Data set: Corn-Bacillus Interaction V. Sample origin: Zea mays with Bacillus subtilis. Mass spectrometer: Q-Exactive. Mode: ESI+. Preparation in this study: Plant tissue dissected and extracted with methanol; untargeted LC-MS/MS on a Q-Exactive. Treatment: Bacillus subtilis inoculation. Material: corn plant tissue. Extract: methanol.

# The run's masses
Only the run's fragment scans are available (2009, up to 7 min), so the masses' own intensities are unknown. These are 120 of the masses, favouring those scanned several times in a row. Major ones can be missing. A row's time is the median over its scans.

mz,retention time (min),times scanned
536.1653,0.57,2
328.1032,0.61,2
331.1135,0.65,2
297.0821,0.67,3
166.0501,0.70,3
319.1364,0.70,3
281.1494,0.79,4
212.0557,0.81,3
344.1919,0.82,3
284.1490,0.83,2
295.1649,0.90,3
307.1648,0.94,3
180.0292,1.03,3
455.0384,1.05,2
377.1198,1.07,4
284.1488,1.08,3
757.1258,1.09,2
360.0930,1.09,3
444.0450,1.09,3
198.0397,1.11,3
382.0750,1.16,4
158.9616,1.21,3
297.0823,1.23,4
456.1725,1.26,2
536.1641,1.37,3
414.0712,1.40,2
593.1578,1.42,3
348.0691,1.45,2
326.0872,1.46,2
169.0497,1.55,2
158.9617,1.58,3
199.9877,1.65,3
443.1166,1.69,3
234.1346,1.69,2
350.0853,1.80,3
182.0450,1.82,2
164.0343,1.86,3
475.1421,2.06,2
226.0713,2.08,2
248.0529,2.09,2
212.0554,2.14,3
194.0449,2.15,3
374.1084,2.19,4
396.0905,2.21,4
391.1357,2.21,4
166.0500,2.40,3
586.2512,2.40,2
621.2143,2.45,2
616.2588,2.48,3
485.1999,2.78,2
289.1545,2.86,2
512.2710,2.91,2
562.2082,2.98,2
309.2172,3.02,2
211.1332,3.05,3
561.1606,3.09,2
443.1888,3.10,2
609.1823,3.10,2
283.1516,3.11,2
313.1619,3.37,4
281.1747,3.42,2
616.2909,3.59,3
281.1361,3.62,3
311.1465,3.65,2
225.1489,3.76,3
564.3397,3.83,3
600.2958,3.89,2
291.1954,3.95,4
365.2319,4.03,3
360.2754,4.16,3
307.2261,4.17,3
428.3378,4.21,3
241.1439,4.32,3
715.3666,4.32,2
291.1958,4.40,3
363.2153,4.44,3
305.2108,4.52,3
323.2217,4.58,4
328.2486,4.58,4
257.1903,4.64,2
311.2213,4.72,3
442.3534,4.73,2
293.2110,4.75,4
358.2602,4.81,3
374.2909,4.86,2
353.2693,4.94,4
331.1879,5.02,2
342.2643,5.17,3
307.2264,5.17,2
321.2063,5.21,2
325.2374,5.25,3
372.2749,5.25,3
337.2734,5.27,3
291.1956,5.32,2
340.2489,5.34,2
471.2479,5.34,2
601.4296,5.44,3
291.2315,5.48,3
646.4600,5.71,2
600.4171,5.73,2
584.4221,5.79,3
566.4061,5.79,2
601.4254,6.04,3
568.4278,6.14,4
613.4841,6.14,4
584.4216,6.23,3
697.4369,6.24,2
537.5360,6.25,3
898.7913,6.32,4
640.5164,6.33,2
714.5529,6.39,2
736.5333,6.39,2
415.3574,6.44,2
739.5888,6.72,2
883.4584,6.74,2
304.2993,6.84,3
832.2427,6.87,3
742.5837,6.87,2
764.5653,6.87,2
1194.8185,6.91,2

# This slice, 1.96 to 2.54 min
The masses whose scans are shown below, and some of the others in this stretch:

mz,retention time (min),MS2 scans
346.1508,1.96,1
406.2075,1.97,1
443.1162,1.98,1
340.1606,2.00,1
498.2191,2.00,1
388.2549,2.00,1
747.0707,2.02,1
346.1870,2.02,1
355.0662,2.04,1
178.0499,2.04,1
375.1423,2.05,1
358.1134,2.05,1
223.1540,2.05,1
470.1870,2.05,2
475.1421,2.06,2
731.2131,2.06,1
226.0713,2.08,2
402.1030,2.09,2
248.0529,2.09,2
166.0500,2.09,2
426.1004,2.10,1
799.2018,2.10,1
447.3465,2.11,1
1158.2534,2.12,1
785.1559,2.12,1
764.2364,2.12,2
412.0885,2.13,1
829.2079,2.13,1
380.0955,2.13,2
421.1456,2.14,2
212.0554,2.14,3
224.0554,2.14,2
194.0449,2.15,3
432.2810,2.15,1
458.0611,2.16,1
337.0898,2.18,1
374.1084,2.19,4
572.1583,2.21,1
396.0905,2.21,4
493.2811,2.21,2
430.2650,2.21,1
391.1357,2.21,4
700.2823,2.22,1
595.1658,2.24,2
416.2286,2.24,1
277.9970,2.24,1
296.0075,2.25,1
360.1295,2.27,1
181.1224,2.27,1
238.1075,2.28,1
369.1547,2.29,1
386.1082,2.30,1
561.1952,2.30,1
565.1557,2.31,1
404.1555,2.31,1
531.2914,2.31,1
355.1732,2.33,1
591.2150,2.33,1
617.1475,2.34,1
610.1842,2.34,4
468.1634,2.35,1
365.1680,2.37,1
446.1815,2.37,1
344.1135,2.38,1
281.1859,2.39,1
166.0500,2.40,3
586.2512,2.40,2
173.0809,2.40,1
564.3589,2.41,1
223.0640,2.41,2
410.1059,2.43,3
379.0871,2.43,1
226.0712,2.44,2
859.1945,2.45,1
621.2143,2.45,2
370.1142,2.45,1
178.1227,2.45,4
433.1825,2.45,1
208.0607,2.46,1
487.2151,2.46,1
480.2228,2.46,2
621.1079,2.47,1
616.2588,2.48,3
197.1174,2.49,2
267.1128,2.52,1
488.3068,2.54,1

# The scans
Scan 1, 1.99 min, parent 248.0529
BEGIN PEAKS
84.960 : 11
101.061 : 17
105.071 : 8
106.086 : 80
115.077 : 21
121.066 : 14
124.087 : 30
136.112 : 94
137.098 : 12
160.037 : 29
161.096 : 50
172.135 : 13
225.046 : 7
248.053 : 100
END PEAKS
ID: Tentative composition C10H11NNaO5+. This scan alone may not settle the call. Some main peaks are unassigned, so the spectrum may be mixed.

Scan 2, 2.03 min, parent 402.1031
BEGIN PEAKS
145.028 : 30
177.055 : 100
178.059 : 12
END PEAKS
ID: Likely formula C16H16O11 ([M+NH4]+, ion C16H20NO11+).
Assigned peaks: 177.055 C10H9O3+ | 145.028 C9H5O2+

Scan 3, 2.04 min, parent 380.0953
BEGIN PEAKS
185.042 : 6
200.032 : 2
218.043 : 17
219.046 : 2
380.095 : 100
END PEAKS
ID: Likely HMBOA + O-Hex, COc1ccc2c(c1)OC(OC1OC(CO)C(O)C(O)C1O)C(=O)N2 or a close isomer (C15H19NO9, [M+Na]+).
Assigned peaks: 380.095 C15H19NNaO9+ (precursor) | 218.043 C9H9NNaO4+ | 200.032 C9H7NNaO3+ | 185.042 C6H10NaO5+

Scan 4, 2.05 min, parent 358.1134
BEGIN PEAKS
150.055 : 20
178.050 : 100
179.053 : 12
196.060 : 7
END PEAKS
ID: Comes out with scan 3, and the two masses fit one molecule, C15H19NO9, as [M+Na]+ there and [M+H]+ here. Likely HMBOA + O-Hex, COc1ccc2c(c1)OC(OC1OC(CO)C(O)C(O)C1O)C(=O)N2 or a close isomer (C15H19NO9, [M+H]+).
Assigned peaks: 196.060 C9H10NO4+ | 178.050 C9H8NO3+ | 150.055 C8H8NO2+

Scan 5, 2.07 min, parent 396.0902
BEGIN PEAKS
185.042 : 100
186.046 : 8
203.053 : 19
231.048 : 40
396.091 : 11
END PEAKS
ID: Likely DIMBOA + O-Hex, COc1ccc2c(c1)OC(OC1OC(CO)C(O)C(O)C1O)C(=O)N2O or a close isomer (C15H19NO10, [M+Na]+).
Assigned peaks: 396.091 C15H19NNaO10+ (precursor) | 231.048 C7H12NaO7+ | 203.053 C6H12NaO6+ | 185.042 C6H10NaO5+

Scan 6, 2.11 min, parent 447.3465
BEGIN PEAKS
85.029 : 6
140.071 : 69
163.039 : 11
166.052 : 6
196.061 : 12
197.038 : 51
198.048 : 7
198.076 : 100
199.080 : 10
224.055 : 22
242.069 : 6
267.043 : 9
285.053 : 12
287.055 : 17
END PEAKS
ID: Tentative composition C28H47O4+. This scan alone may not settle the call. Some main peaks are unassigned, so the spectrum may be mixed.

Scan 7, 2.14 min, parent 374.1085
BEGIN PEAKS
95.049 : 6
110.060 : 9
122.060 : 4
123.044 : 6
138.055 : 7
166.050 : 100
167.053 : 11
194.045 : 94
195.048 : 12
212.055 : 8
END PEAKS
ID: Appears at about the same time as scan 5, and together they fit one molecule, C15H19NO10, as [M+Na]+ there and [M+H]+ here. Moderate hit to DIMBOA + O-Hex, COc1ccc2c(c1)OC(OC1OC(CO)C(O)C(O)C1O)C(=O)N2O; C15H19NO10 as [M+H]+. The formula is firmer than the structure. (Organic oxygen compounds > Organooxygen compounds).
Assigned peaks: 212.055 C9H10NO5+ | 194.045 C9H8NO4+ | 166.050 C8H8NO3+ | 138.055 C7H8NO2+ | 122.060 C7H8NO+ | 110.060 C6H8NO+ | 95.049 C6H7O+

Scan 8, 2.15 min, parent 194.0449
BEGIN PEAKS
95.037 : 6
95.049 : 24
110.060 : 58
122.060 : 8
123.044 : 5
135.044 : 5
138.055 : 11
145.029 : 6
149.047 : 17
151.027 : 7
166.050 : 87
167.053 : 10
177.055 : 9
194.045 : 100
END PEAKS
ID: The ion is C9H8NO4+.
Assigned peaks: 194.045 C9H8NO4+ (precursor) | 166.050 C8H8NO3+ (CO lost) | 149.047 C8H7NO2+• | 138.055 C7H8NO2+ (C2O2 lost) | 135.044 C8H7O2+ (CHNO2 lost) | 123.044 C7H7O2+ (C2HNO2 lost) | 122.060 C7H8NO+ (C2O3 lost) | 110.060 C6H8NO+ (C3O3 lost) | 95.049 C6H7O+ (C3HNO3 lost)

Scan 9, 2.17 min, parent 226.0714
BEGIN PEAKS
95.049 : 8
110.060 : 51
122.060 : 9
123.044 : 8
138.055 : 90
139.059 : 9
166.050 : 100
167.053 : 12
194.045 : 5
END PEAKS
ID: Formula C10H11NO5, ion [M+H]+. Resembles HDMBOA (c1c(OC)ccc2c1OC(O)C(=O)N2OC) but not peak for peak; possibly an isomer. Belongs to Organoheterocyclic compounds > Benzoxazines.
Assigned peaks: 166.050 C8H8NO3+ (C2H4O2 lost) | 138.055 C7H8NO2+ (C3H4O3 lost) | 122.060 C7H8NO+ | 110.060 C6H8NO+

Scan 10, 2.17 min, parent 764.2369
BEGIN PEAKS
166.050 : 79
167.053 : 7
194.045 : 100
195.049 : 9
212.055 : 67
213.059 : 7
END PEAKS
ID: Tentative composition C30H42N3O20+. This ion alone may not settle the call.
Assigned peaks: 212.055 C9H10NO5+ | 194.045 C9H8NO4+ | 166.050 C8H8NO3+

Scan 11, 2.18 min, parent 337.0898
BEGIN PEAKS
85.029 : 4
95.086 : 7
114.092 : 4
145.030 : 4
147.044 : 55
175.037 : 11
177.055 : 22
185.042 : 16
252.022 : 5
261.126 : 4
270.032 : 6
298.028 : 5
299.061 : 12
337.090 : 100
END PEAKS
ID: Likely formula C14H18O8 ([M+Na]+, ion C14H18NaO8+).
Assigned peaks: 337.090 C14H18NaO8+ (precursor) | 185.042 C6H10NaO5+ | 177.055 C10H9O3+ | 175.037 C8H8NaO3+ | 147.044 C9H7O2+ | 95.086 C7H11+ | 85.029 C4H5O2+

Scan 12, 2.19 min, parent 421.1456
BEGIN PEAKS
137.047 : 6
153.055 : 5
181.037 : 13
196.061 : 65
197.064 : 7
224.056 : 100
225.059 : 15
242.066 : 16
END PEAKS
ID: Likely COc1ccc2c(c1OC)OC(OC1OC(CO)C(O)C(O)C1O)C(=O)N2O or a close isomer (C16H21NO11, [M+NH4]+). Class: Organooxygen compounds.
Assigned peaks: 242.066 C10H12NO6+ | 224.056 C10H10NO5+ | 196.061 C9H10NO4+ | 181.037 C8H7NO4+• | 153.055 C8H9O3+

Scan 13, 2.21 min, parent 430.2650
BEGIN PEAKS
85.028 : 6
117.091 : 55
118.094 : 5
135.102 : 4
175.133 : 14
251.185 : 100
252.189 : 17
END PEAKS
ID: Likely formula C18H36O10 ([M+NH4]+, ion C18H40NO10+).
Assigned peaks: 251.185 C12H27O5+ | 175.133 C9H19O3+ | 135.102 C6H15O3+ | 117.091 C6H13O2+ | 85.028 C4H5O2+

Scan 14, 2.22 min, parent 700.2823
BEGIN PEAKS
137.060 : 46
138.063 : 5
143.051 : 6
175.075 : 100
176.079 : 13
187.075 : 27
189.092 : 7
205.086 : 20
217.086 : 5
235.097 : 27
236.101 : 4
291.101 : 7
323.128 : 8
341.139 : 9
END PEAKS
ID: C32H42O16, seen as [M+NH4]+. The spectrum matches Pinoresinol diglucoside, COc1cc(C2OCC3C(c4ccc(OC5OC(CO)C(O)C(O)C5O)c(OC)c4)OCC23)ccc1OC1OC(CO)C(O)C(O)C1O (MSI level 2). Regioisomers cannot be ruled out by MS2. (Lignan glycosides).
Assigned peaks: 341.139 C20H21O5+ | 323.128 C20H19O4+ | 291.101 C19H15O3+ | 235.097 C13H15O4+ | 217.086 C13H13O3+ | 205.086 C12H13O3+ | 189.092 C12H13O2+ | 187.075 C12H11O2+ | 175.075 C11H11O2+ | 137.060 C8H9O2+

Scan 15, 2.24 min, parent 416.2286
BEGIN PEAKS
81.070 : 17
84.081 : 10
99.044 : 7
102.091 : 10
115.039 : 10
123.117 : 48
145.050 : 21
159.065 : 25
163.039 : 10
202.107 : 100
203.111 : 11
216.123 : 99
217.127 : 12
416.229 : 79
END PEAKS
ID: Likely formula C20H33NO8 ([M+H]+, ion C20H34NO8+).
Assigned peaks: 416.229 C20H34NO8+ (precursor) | 216.123 C10H18NO4+ | 202.107 C9H16NO4+ | 163.039 C9H7O3+ | 159.065 C7H11O4+ | 145.050 C6H9O4+ | 123.117 C9H15+ | 115.039 C5H7O3+ | 102.091 C5H12NO+ | 99.044 C5H7O2+ | 84.081 C5H10N+ | 81.070 C6H9+

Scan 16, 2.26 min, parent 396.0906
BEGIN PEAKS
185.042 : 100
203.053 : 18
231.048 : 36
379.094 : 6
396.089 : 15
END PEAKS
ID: Likely DIMBOA + O-Hex, COc1ccc2c(c1)OC(OC1OC(CO)C(O)C(O)C1O)C(=O)N2O or a close isomer (C15H19NO10, [M+Na]+).
Assigned peaks: 396.089 C15H19NNaO10+ (precursor) | 231.048 C7H12NaO7+ | 203.053 C6H12NaO6+ | 185.042 C6H10NaO5+

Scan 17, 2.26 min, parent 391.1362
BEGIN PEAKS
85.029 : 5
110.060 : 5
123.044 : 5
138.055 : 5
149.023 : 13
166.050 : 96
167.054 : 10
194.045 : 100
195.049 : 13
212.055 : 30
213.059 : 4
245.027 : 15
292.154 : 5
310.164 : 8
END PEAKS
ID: Appears at about the same time as scan 5, and together they fit one molecule, C15H19NO10, as [M+Na]+ there and [M+NH4]+ here. Likely DIMBOA + O-Hex, COc1ccc2c(c1)OC(OC1OC(CO)C(O)C(O)C1O)C(=O)N2O or a close isomer (C15H19NO10, [M+NH4]+). Class: Organooxygen compounds.
Assigned peaks: 245.027 C4H9N2O10+ | 212.055 C9H10NO5+ | 194.045 C9H8NO4+ | 166.050 C8H8NO3+ | 149.023 C8H5O3+ | 138.055 C7H8NO2+ | 123.044 C7H7O2+ | 110.060 C6H8NO+ | 85.029 C4H5O2+

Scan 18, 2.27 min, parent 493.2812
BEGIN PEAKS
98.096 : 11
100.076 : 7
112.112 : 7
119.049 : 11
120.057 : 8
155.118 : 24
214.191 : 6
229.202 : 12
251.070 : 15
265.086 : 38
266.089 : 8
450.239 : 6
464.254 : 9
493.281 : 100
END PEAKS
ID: Tentatively O=C1C2c3cc(ccc3OC2c2ccc(O)cc2)C2CC(O)=NCCCN1CCCCNCCCN2 or a related isomer (C28H36N4O4, [M+H]+). Class: 2-arylbenzofuran flavonoids.
Assigned peaks: 493.281 C28H37N4O4+ (precursor) | 464.254 C27H34N3O4+ (CH3N lost) | 450.239 C26H32N3O4+ (C2H5N lost) | 265.086 C17H13O3+ | 251.070 C16H11O3+ | 229.202 C11H25N4O+ | 214.191 C11H24N3O+ | 155.118 C8H15N2O+ | 120.057 C8H8O+• | 119.049 C8H7O+ | 112.112 C7H14N+ | 100.076 C5H10NO+ | 98.096 C6H12N+
Ranked candidates for C28H36N4O4 [M+H]+: O=C1C2c3cc(ccc3OC2c2ccc(O)cc2)C2CC(O)=NCCCN1CCCCNCCCN2 0.35 | O=C1CC2NCCCNCCCCN(CCCN1)C(=O)C=Cc1ccc(O)c(c1)Oc1ccc2cc1 0.12 | O=C1CC2NCCCNCCCCN(CCCN1)C(=O)C1c3c(cccc32)OC1c1ccc(O)cc1 0.11 | O=C1CC2NCCCCNCCCN(CCCN1)C(=O)C1c3cc2ccc3OC1c1ccc(O)cc1 0.06 | something else 0.36

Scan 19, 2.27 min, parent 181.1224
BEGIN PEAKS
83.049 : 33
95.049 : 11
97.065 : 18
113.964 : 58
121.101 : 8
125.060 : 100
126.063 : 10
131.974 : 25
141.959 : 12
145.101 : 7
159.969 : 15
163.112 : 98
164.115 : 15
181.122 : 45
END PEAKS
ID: Likely formula C11H16O2 ([M+H]+, ion C11H17O2+).
Assigned peaks: 181.122 C11H17O2+ (precursor) | 163.112 C11H15O+ (H2O lost) | 145.101 C11H13+ (2 H2O lost) | 125.060 C7H9O2+ (C4H8 lost) | 97.065 C6H9O+ (C5H8O lost) | 95.049 C6H7O+ (C5H10O lost) | 83.049 C5H7O+ (C6H10O lost)

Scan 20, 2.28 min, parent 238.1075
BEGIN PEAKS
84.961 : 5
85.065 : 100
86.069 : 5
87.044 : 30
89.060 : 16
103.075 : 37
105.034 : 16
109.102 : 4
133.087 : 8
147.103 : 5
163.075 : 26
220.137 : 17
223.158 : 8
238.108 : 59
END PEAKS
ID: Tentative composition C12H16NO4+.
Assigned peaks: 238.108 C12H16NO4+ (precursor) | 163.075 C10H11O2+ (C2H5NO2 lost) | 105.034 C7H5O+ | 103.075 C5H11O2+ | 89.060 C4H9O2+ | 87.044 C4H7O2+ | 85.065 C5H9O+

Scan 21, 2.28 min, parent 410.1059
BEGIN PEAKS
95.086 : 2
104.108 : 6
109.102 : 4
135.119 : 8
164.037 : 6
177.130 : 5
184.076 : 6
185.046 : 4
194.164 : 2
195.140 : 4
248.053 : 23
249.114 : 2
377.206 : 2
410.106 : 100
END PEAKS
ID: Likely formula C16H21NO10 ([M+Na]+, ion C16H21NNaO10+). This scan alone may not settle the call.
Assigned peaks: 410.106 C16H21NNaO10+ (precursor) | 249.114 C14H17O4+ | 248.053 C10H11NNaO5+ | 185.046 C8H9O5+ | 184.076 C12H10NO+ | 104.108 C5H14NO+ | 95.086 C7H11+

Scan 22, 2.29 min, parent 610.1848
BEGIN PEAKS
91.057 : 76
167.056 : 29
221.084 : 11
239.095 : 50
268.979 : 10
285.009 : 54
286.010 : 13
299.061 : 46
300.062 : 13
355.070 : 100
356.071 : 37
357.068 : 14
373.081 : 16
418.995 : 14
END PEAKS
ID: Reads as siloxane background ion.

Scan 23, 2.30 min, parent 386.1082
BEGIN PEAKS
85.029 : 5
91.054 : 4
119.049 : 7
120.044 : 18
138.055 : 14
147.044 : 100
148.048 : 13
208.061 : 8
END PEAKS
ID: The ion is C16H20NO10+.
Assigned peaks: 208.061 C10H10NO4+ | 147.044 C9H7O2+ | 119.049 C8H7O+ | 91.054 C7H7+ | 85.029 C4H5O2+
Ranked candidates: COC(=O)C(O)(CC(=O)O)C(OC(=O)C=Cc1ccc(O)cc1)C(=O)O as [M+NH4]+ 0.18 | Nc1ccccc1C(=O)OC1OC(COC(=O)CC(=O)O)C(O)C(O)C1O as [M+H]+ (in silico) 0.13 | something else 0.69

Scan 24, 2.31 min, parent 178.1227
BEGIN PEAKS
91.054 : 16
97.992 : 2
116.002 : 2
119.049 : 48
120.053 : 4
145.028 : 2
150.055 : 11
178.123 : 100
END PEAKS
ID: The ion is C11H16NO+.
Assigned peaks: 178.123 C11H16NO+ (precursor) | 119.049 C8H7O+ (C3H9N lost) | 91.054 C7H7+ (C4H9NO lost)

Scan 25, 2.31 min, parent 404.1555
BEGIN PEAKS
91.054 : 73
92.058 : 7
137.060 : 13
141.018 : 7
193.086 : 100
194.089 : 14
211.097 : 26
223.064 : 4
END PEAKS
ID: Likely formula C17H22O10 ([M+NH4]+, ion C17H26NO10+). Class: Organooxygen compounds.
Assigned peaks: 211.097 C11H15O4+ | 193.086 C11H13O3+ | 141.018 C6H5O4+ | 137.060 C8H9O2+ | 91.054 C7H7+
Ranked candidates for C17H22O10 [M+NH4]+: O=C(Cc1ccccc1)OCC(CO)OC1OC(C(=O)O)C(O)C(O)C1O (in silico) 0.07 | O=C(Cc1ccccc1)OCC(O)COC1OC(C(=O)O)C(O)C(O)C1O (in silico) 0.04 | something else 0.89

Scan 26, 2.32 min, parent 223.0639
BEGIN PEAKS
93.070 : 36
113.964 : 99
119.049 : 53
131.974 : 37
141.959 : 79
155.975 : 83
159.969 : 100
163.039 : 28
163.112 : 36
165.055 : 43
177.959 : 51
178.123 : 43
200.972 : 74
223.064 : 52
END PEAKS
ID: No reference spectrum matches. Formula: undetermined. Small ions: 93.070 C7H9+.

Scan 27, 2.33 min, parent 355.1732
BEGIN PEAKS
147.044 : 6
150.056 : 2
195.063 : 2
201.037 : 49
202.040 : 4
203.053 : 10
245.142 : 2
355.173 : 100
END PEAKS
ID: Likely formula C16H28O7 ([M+Na]+, ion C16H28NaO7+).
Assigned peaks: 355.173 C16H28NaO7+ (precursor) | 203.053 C6H12NaO6+ | 201.037 C6H10NaO6+ | 195.063 C8H12NaO4+ | 147.044 C9H7O2+

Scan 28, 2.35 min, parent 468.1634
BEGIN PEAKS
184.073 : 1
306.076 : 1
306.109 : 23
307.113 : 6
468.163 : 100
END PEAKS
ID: Likely formula C23H27NO8 ([M+Na]+, ion C23H27NNaO8+). Class: Organooxygen compounds.
Assigned peaks: 468.163 C23H27NNaO8+ (precursor) | 306.109 C17H17NNaO3+
Ranked candidates for C23H27NO8 [M+Na]+: O=C(C=Cc1ccc(OC2OC(CO)C(O)C(O)C2O)cc1)NCCc1ccc(O)cc1 0.13 | O=C(C=Cc1ccc(O)cc1)NCCc1ccc(OC2OC(CO)C(O)C(O)C2O)cc1 0.12 | O=C(c1ccc(-c2ccc(OC3OC(CO)C(O)C(O)C3O)cc2)cc1)N1CCOCC1 0.04 | something else 0.71

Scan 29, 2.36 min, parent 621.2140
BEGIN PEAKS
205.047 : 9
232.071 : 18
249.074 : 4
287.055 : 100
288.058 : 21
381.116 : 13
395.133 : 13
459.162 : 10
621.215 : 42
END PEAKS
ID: Tentatively COc1cc(C=CCO)cc(OC)c1OC(CO)C(O)c1cc(OC)c(OC2OC(CO)C(O)C(O)C2O)c(OC)c1 or a related isomer (C28H38O14, [M+Na]+).
Assigned peaks: 621.215 C28H38NaO14+ (precursor) | 459.162 C22H28NaO9+ | 287.055 C15H11O6+ | 249.074 C11H14NaO5+ | 232.071 C11H13NaO4+• | 205.047 C9H10NaO4+
Ranked candidates for C28H38O14 [M+Na]+: COc1cc(C=CCO)cc(OC)c1OC(CO)C(O)c1cc(OC)c(OC2OC(CO)C(O)C(O)C2O)c(OC)c1 0.07 | COc1cc(C(O)C(COC2OC(CO)C(O)C(O)C2O)Oc2c(OC)cc(CC=CO)cc2OC)cc(OC)c1O 0.05 | something else 0.88

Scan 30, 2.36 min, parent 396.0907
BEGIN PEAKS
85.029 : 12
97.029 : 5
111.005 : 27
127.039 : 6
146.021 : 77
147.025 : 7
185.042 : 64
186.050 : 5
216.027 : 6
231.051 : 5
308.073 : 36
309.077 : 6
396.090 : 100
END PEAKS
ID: Tentative composition C15H19NNaO10+.
Assigned peaks: 396.090 C15H19NNaO10+ (precursor) | 308.073 C12H15NNaO7+ (C3H4O3 lost) | 231.051 C9H11O7+ | 216.027 C9H7NNaO4+ | 185.042 C6H10NaO5+ | 146.021 C6H5NNaO2+ | 127.039 C6H7O3+ | 111.005 C3H4NaO3+ | 97.029 C5H5O2+ | 85.029 C4H5O2+
Ranked candidates for C15H19NO10 [M+Na]+: DIMBOA + O-Hex, COc1ccc2c(c1)OC(OC1OC(CO)C(O)C(O)C1O)C(=O)N2O 0.17 | something else 0.83

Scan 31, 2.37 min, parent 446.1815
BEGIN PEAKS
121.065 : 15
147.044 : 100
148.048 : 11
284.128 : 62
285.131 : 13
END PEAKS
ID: Elutes with scan 28, and the two masses fit one molecule, C23H27NO8, as [M+Na]+ there and [M+H]+ here. Tentatively O=C(C=Cc1ccc(OC2OC(CO)C(O)C(O)C2O)cc1)NCCc1ccc(O)cc1 or a related isomer (C23H27NO8, [M+H]+). Class: Organooxygen compounds.
Assigned peaks: 284.128 C17H18NO3+ | 147.044 C9H7O2+ | 121.065 C8H9O+

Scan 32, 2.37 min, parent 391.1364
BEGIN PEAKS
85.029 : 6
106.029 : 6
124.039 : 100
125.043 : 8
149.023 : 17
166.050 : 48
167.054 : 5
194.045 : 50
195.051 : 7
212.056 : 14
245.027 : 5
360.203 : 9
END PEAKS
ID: This mass peaks at the same time as that of scan 5, and together they fit one molecule, C15H19NO10, as [M+Na]+ there and [M+NH4]+ here. Likely DIMBOA + O-Hex, COc1ccc2c(c1)OC(OC1OC(CO)C(O)C(O)C1O)C(=O)N2O or a close isomer (C15H19NO10, [M+NH4]+). This scan alone may not settle the call.
Assigned peaks: 212.056 C9H10NO5+ | 194.045 C9H8NO4+ | 166.050 C8H8NO3+ | 149.023 C8H5O3+ | 124.039 C6H6NO2+ | 106.029 C6H4NO+ | 85.029 C4H5O2+

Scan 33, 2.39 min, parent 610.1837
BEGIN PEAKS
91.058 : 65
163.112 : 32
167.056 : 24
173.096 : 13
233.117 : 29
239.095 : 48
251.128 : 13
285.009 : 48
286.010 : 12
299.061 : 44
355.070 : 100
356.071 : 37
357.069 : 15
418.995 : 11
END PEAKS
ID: Reads as siloxane background ion.

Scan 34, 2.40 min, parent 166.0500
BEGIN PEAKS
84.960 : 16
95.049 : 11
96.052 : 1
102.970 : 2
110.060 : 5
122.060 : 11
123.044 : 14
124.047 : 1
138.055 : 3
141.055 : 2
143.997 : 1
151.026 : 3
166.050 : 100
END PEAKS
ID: The ion is C8H8NO3+. Class: Benzoxazoles. May be an in-source fragment.
Assigned peaks: 166.050 C8H8NO3+ (precursor) | 151.026 C7H5NO3+• | 138.055 C7H8NO2+ (CO lost) | 123.044 C7H7O2+ (HNCO lost) | 122.060 C7H8NO+ (CO2 lost) | 110.060 C6H8NO+ (C2O2 lost) | 95.049 C6H7O+ (C2HNO2 lost)

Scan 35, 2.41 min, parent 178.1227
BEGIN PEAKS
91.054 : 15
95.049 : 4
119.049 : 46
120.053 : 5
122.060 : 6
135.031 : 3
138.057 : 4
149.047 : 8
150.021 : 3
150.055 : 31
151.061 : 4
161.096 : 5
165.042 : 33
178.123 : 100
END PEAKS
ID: Likely formula C11H15NO ([M+H]+, ion C11H16NO+).

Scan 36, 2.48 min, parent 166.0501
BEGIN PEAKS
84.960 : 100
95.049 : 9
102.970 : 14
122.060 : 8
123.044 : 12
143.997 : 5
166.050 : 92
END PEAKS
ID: The ion is C8H8NO3+. May be an in-source fragment. Some main peaks are unassigned, so the spectrum may be mixed.

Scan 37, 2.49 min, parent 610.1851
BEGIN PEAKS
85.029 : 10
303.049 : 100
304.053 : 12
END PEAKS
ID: Likely formula C28H32O15 ([M+H]+, ion C28H33O15+). The selected precursor is its M+1 isotope peak.

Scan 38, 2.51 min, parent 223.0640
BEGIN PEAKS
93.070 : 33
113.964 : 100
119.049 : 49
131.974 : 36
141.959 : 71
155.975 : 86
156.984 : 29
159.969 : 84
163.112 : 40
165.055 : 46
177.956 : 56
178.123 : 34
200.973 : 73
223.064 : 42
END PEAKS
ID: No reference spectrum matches. Formula: undetermined. Small ions: 93.070 C7H9+.

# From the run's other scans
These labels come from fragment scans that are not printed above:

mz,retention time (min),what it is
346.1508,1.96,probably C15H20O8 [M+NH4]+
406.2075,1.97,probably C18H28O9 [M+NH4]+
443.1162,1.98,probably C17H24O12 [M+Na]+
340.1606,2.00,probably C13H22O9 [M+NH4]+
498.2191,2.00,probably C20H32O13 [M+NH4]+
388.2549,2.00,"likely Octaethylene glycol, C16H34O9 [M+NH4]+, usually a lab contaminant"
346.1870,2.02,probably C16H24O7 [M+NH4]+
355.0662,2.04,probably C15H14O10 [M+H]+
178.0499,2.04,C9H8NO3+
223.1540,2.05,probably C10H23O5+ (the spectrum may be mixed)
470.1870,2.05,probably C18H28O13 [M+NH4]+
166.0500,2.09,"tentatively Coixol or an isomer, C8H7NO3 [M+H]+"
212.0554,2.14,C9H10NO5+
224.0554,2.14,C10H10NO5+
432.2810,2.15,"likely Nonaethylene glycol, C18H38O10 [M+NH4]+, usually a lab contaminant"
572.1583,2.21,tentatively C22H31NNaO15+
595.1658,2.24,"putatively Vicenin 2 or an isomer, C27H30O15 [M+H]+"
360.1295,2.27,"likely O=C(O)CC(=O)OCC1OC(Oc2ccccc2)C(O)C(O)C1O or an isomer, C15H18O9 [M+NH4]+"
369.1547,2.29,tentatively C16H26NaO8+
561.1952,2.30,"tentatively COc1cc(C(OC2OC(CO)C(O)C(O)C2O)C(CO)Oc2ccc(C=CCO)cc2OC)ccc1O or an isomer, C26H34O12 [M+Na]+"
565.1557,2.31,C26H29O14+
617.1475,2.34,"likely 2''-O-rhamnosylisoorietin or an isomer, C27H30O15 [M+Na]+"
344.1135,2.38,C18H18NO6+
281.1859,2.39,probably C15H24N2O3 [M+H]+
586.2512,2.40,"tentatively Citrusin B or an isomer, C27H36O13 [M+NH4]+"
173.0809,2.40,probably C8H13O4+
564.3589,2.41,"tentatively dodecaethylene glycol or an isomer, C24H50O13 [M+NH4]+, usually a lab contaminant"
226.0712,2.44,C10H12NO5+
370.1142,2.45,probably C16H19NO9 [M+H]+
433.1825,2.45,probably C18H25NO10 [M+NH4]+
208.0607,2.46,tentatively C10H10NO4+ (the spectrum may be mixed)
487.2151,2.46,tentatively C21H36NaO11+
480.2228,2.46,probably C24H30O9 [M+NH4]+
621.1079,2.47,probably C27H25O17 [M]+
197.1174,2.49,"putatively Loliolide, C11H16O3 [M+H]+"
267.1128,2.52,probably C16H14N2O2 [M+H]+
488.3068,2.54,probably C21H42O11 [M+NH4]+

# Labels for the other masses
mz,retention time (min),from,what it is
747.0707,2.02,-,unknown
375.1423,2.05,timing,probably [M+NH4]+ of the molecule that gives 358.1134 (likely HMBOA + O-Hex or an isomer)
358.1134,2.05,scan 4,"likely HMBOA + O-Hex or an isomer, C15H19NO9 [M+H]+"
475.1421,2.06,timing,probably [M+Na]+ of the molecule that gives 470.1870 (C18H28O13)
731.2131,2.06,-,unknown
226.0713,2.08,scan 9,"tentatively HDMBOA or an isomer, C10H11NO5 [M+H]+"
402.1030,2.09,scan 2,probably C16H16O11 [M+NH4]+
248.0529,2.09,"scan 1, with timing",probably [M+Na]+ of the molecule that gives 226.0713 (tentatively HDMBOA or an isomer)
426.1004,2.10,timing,probably [M+Na]+ of the molecule that gives 421.1456 (C16H21NO11)
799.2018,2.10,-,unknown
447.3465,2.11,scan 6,tentatively C28H47O4+ (the spectrum may be mixed)
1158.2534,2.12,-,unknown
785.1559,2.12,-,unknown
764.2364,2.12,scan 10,tentatively C30H42N3O20+
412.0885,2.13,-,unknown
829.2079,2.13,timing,probably [2M+Na]+ of the molecule that gives 421.1456 (C16H21NO11)
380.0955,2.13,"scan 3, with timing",probably [M+Na]+ of the molecule that gives 358.1134 (likely HMBOA + O-Hex or an isomer)
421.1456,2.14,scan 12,"likely COc1ccc2c(c1OC)OC(OC1OC(CO)C(O)C(O)C1O)C(=O)N2O or an isomer, C16H21NO11 [M+NH4]+"
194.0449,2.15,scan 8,C9H8NO4+
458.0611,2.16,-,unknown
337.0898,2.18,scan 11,probably C14H18O8 [M+Na]+
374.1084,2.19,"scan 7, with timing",probably [M+H]+ of the molecule that gives 391.1357 (likely DIMBOA + O-Hex or an isomer)
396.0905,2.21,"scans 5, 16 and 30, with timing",probably [M+Na]+ of the molecule that gives 391.1357 (likely DIMBOA + O-Hex or an isomer)
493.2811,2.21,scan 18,"tentatively O=C1C2c3cc(ccc3OC2c2ccc(O)cc2)C2CC(O)=NCCCN1CCCCNCCCN2 or an isomer, C28H36N4O4 [M+H]+"
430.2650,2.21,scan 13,probably C18H36O10 [M+NH4]+
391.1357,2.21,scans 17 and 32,"likely DIMBOA + O-Hex or an isomer, C15H19NO10 [M+NH4]+"
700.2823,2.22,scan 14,"putatively Pinoresinol diglucoside or an isomer, C32H42O16 [M+NH4]+"
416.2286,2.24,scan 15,probably C20H33NO8 [M+H]+
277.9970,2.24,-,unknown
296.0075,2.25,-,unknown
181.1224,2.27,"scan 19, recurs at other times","probably C11H16O2 [M+H]+ (perhaps background, or a peak's tail)"
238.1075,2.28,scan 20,tentatively C12H16NO4+
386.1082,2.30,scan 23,C16H20NO10+
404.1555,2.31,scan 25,probably C17H22O10 [M+NH4]+
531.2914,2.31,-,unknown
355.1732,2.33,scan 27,probably C16H28O7 [M+Na]+
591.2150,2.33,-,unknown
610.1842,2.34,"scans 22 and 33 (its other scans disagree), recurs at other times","probably a siloxane background ion (perhaps background, or a peak's tail)"
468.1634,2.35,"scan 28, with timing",probably [M+Na]+ of the molecule that gives 446.1815 (C23H27NO8)
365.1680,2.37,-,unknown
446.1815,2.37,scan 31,"tentatively O=C(C=Cc1ccc(OC2OC(CO)C(O)C(O)C2O)cc1)NCCc1ccc(O)cc1 or an isomer, C23H27NO8 [M+H]+"
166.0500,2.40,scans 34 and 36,C8H8NO3+
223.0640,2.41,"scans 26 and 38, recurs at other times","unknown (perhaps background, or a peak's tail)"
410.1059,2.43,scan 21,probably C16H21NO10 [M+Na]+
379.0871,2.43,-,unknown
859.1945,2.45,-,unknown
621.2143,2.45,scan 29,"tentatively COc1cc(C=CCO)cc(OC)c1OC(CO)C(O)c1cc(OC)c(OC2OC(CO)C(O)C(O)C2O)c(OC)c1 or an isomer, C28H38O14 [M+Na]+"
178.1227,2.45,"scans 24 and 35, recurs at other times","probably C11H15NO [M+H]+ (perhaps background, or a peak's tail)"
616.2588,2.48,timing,probably [M+NH4]+ of the molecule that gives 621.2143 (C28H38O14)

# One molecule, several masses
- At 2.05 min, 3 masses probably come from one molecule, likely HMBOA + O-Hex or an isomer (C15H19NO9): 358.1134 [M+H]+, 380.0955 [M+Na]+ and 375.1423 [M+NH4]+.
- At 2.05 min, 2 masses probably come from one molecule, C18H28O13: 470.1870 [M+NH4]+ and 475.1421 [M+Na]+.
- At 2.08 min, 2 masses probably come from one molecule, tentatively HDMBOA or an isomer (C10H11NO5): 226.0713 [M+H]+ and 248.0529 [M+Na]+.
- At 2.14 min, 3 masses probably come from one molecule, likely COc1ccc2c(c1OC)OC(OC1OC(CO)C(O)C(O)C1O)C(=O)N2O or an isomer (C16H21NO11): 421.1456 [M+NH4]+, 426.1004 [M+Na]+ and 829.2079 [2M+Na]+.
- At 2.21 min, 3 masses probably come from one molecule, likely DIMBOA + O-Hex or an isomer (C15H19NO10): 391.1357 [M+NH4]+, 374.1084 [M+H]+ and 396.0905 [M+Na]+.
- At 2.37 min, 2 masses probably come from one molecule, tentatively O=C(C=Cc1ccc(OC2OC(CO)C(O)C(O)C2O)cc1)NCCc1ccc(O)cc1 or an isomer (C23H27NO8): 446.1815 [M+H]+ and 468.1634 [M+Na]+.
- At 2.45 min, 2 masses probably come from one molecule, tentatively COc1cc(C=CCO)cc(OC)c1OC(CO)C(O)c1cc(OC)c(OC2OC(CO)C(O)C(O)C2O)c(OC)c1 or an isomer (C28H38O14): 621.2143 [M+Na]+ and 616.2588 [M+NH4]+.